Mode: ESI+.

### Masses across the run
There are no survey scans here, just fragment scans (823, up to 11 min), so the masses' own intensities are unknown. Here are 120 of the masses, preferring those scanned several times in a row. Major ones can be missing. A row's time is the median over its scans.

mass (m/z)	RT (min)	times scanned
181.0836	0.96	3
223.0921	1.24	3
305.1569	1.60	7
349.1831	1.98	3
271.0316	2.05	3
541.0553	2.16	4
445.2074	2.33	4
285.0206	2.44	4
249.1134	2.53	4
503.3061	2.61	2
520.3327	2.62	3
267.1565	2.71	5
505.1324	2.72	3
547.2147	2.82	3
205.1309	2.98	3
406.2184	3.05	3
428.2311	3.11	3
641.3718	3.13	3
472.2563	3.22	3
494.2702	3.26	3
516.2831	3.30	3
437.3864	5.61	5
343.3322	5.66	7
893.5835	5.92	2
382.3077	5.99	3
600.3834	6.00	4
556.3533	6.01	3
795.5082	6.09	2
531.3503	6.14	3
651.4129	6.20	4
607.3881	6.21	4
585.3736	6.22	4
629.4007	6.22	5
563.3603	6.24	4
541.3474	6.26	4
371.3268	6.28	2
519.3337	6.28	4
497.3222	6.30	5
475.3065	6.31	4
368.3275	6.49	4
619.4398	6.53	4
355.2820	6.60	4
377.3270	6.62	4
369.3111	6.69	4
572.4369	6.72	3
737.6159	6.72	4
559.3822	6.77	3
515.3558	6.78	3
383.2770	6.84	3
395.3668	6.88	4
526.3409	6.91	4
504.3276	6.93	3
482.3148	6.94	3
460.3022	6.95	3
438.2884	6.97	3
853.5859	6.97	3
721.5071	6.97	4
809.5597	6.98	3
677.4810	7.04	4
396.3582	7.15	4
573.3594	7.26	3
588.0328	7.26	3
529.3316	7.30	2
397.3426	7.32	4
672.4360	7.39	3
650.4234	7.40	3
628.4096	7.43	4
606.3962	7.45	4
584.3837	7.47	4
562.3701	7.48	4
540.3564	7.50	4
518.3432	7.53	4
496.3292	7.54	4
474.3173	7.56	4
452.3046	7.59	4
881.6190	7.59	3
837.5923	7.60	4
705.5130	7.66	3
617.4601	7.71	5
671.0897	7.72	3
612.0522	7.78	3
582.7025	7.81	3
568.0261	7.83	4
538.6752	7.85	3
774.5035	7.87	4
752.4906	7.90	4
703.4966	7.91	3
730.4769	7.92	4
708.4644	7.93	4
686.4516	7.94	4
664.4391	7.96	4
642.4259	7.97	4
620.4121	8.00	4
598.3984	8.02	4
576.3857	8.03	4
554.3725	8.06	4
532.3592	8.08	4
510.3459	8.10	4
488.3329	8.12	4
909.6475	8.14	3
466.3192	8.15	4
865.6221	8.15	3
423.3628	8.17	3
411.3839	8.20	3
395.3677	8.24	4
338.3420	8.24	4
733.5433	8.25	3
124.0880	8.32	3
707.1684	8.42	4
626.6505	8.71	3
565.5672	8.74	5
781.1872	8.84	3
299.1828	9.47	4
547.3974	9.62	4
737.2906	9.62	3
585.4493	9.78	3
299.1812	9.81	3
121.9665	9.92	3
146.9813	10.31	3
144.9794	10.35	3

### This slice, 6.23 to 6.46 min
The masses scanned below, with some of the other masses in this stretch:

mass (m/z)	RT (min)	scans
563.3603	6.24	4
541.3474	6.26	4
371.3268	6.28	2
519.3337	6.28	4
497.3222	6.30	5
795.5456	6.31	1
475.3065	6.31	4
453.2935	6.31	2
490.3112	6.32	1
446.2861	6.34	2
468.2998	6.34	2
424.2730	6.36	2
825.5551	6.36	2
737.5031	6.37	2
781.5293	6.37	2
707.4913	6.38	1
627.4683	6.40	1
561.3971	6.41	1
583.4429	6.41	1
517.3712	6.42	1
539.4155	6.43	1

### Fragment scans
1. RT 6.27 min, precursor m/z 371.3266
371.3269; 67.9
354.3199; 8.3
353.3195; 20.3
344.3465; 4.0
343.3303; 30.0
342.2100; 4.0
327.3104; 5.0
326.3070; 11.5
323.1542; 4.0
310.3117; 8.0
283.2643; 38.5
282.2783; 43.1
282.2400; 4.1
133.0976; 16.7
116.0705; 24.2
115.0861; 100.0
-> Neutral losses: CO to 343.3303. Tentative composition C21H43N2O3+. This scan alone may not settle the call.

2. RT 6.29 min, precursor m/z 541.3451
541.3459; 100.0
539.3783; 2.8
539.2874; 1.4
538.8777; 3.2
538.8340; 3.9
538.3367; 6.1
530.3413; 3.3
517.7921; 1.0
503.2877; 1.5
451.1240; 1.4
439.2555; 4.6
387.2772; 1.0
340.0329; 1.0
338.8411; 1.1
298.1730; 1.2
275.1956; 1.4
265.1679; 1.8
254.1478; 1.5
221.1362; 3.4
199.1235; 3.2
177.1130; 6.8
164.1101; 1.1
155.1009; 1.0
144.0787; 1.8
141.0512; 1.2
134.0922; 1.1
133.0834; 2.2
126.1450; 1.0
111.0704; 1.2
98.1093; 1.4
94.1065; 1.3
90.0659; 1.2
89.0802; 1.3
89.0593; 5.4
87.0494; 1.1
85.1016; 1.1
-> Small ions: 89.0593 C4H9O2+, 85.1016 C6H13+.

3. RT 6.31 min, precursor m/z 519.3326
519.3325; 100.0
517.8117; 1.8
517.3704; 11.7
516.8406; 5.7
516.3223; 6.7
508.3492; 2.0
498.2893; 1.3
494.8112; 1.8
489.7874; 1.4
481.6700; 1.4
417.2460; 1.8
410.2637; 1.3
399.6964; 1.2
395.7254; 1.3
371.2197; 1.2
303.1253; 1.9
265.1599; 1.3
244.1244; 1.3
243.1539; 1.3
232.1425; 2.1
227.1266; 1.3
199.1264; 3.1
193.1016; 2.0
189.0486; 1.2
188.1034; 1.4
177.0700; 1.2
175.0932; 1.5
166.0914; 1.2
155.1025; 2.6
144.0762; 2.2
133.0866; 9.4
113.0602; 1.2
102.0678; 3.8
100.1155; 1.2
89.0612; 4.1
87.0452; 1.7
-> Small ions: 144.0762 C5H10N3O2+, 113.0602 C6H9O2+.

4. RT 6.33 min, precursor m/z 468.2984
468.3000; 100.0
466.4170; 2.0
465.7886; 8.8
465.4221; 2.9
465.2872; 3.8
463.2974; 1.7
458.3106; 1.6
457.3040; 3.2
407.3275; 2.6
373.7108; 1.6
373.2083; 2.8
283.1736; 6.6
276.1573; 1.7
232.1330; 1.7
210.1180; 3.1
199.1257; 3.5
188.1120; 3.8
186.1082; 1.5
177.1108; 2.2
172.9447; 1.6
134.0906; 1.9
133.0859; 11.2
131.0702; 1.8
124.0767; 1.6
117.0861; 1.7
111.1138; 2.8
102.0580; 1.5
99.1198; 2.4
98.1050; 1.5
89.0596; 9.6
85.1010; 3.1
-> Small ions: 133.0859 C6H13O3+, 131.0702 C6H11O3+, 89.0596 C4H9O2+, 85.1010 C6H13+.

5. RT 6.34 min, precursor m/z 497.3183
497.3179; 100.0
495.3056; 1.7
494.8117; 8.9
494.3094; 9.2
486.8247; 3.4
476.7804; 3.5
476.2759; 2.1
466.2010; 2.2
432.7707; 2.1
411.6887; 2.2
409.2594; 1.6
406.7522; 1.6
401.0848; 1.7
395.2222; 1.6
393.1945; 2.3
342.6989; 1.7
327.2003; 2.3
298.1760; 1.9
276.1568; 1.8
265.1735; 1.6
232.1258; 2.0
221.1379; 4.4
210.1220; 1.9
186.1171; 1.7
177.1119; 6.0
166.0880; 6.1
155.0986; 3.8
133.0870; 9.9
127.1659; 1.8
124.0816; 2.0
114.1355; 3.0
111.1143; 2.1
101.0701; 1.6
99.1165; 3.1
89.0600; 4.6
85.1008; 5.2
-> Small ions: 101.0701 C4H9N2O+, 99.1165 C7H15+, 89.0600 C4H9O2+, 85.1008 C6H13+.

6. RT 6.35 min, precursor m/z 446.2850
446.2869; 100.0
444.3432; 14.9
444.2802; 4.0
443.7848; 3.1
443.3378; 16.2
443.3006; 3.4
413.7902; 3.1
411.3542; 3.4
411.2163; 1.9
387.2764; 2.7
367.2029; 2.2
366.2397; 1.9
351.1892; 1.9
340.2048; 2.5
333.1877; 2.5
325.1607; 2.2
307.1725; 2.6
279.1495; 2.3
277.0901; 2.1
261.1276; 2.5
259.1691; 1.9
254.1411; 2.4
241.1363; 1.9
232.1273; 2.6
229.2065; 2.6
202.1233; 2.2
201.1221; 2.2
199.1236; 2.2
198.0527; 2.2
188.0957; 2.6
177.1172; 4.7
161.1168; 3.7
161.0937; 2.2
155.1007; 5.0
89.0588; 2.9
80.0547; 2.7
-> Small ions: 161.1168 C8H17O3+, 89.0588 C4H9O2+.

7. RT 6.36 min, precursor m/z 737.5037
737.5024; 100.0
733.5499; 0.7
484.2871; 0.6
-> Tentative composition C36H74NaO13+. This scan alone may not settle the call.

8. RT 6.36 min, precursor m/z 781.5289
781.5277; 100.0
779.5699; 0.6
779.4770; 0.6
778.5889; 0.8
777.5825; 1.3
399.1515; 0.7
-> Tentative composition C38H78NaO14+. This ion alone may not settle the call.

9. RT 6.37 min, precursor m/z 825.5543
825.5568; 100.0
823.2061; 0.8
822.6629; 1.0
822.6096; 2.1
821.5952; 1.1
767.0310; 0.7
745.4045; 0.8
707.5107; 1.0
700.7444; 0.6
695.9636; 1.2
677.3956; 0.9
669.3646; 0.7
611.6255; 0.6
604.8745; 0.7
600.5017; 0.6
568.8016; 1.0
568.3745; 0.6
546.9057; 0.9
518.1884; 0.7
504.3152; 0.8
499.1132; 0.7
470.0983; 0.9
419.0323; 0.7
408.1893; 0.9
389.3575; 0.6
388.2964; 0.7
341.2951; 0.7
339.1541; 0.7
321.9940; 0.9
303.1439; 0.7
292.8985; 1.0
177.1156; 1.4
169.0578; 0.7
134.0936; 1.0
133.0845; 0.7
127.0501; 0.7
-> Tentative composition C40H82NaO15+. This ion alone may not settle the call.

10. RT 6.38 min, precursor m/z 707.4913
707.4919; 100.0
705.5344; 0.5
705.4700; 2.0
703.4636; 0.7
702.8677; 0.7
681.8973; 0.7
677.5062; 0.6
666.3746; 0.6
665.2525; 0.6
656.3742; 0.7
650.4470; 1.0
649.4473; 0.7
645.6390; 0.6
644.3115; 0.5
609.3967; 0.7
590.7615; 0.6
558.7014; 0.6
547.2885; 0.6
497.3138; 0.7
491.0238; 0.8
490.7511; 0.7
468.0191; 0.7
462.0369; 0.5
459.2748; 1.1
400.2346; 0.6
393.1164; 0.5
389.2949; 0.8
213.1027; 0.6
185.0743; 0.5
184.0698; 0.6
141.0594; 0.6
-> Tentative composition C46H69NaO2P+. This scan alone may not settle the call.

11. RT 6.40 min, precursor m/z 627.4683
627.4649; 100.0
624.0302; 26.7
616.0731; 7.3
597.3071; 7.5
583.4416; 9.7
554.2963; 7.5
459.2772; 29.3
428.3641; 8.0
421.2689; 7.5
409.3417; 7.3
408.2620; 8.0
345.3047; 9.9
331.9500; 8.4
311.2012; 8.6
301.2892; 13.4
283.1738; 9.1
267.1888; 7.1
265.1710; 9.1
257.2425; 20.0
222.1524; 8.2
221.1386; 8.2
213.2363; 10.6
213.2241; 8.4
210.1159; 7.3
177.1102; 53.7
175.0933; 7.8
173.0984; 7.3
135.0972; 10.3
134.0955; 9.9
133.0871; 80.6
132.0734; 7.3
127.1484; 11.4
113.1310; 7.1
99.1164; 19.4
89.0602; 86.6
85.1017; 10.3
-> Fragment formulas: 459.2772 C20H43O11+, 301.2892 C22H37+, 127.1484 C9H19+, 99.1164 C7H15+, 89.0602 C4H9O2+, 85.1017 C6H13+. Tentatively CCCCCCCCCCCCOCCOCCOCCOCCOCCOCCOCCOCCOCCOCCO or a related isomer (C32H66O11, [M+H]+).

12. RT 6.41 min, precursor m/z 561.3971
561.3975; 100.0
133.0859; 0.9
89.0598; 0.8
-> Tentatively Octaethylene glycol monododecyl ether, CCCCCCCCCCCCOCCOCCOCCOCCOCCOCCOCCOCCO or a related isomer (C28H58O9, [M+Na]+). This scan alone may not settle the call.

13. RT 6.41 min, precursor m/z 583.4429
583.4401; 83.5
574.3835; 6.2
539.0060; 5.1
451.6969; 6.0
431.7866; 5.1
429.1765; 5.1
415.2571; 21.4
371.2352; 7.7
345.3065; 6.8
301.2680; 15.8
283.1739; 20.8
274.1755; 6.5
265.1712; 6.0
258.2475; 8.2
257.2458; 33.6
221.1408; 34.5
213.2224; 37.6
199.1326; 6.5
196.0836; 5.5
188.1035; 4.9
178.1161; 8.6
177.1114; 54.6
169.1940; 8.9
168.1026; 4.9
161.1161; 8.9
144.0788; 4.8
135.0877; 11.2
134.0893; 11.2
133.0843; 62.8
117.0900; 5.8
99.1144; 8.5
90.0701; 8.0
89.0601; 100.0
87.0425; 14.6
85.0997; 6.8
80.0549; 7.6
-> Composition C30H63O10+; not identified further. This scan alone may not settle the call.

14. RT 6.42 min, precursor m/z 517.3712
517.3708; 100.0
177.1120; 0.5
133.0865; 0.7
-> Tentatively Dodecylheptaglycol, CCCCCCCCCCCCOCCOCCOCCOCCOCCOCCOCCO or a related isomer (C26H54O8, [M+Na]+). This scan alone may not settle the call.

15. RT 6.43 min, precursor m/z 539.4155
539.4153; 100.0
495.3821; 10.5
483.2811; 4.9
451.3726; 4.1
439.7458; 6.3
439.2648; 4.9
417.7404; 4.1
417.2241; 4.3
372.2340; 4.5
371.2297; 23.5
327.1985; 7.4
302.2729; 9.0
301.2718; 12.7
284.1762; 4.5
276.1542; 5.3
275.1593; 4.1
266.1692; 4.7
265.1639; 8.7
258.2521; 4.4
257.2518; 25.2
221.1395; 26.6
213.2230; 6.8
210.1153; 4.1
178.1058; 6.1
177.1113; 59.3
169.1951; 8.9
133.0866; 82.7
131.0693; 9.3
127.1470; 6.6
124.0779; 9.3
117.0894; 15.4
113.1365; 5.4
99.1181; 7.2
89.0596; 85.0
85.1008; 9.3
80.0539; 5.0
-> Elutes with scan 12, and the two masses fit one molecule, C28H58O9, as [M+Na]+ there and [M+H]+ here. Likely Octaethylene glycol monododecyl ether, CCCCCCCCCCCCOCCOCCOCCOCCOCCOCCOCCOCCO or a close isomer (C28H58O9, [M+H]+). This ion alone may not settle the call.

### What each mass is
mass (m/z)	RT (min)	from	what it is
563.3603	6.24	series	probably an ethoxylated polymer, one of a series with steps of C2H4O
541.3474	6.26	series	probably an ethoxylated polymer, one of a series with steps of C2H4O
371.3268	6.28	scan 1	tentatively C21H43N2O3+
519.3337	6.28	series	probably an ethoxylated polymer, one of a series with steps of C2H4O
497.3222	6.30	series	probably an ethoxylated polymer, one of a series with steps of C2H4O
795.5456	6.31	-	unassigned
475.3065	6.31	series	probably an ethoxylated polymer, one of a series with steps of C2H4O
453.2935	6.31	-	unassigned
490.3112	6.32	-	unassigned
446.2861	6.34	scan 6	unassigned
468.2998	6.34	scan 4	unassigned
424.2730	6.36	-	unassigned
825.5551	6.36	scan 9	tentatively C40H82NaO15+
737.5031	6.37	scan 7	tentatively C36H74NaO13+
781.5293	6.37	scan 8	tentatively C38H78NaO14+
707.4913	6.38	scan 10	tentatively C46H69NaO2P+
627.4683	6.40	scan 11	tentatively CCCCCCCCCCCCOCCOCCOCCOCCOCCOCCOCCOCCOCCOCCO or an isomer, C32H66O11 [M+H]+, usually a lab contaminant
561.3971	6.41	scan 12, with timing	probably [M+Na]+ of the molecule that gives 539.4155 (likely Octaethylene glycol monododecyl ether or an isomer), usually a lab contaminant
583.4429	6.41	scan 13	probably C30H63O10+
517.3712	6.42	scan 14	tentatively Dodecylheptaglycol or an isomer, C26H54O8 [M+Na]+, usually a lab contaminant
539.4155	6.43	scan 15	likely Octaethylene glycol monododecyl ether or an isomer, C28H58O9 [M+H]+, usually a lab contaminant

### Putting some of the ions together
- At 6.43 min, 2 masses probably come from one molecule, likely Octaethylene glycol monododecyl ether or an isomer (C28H58O9), usually a lab contaminant: 539.4155 [M+H]+ and 561.3971 [M+Na]+.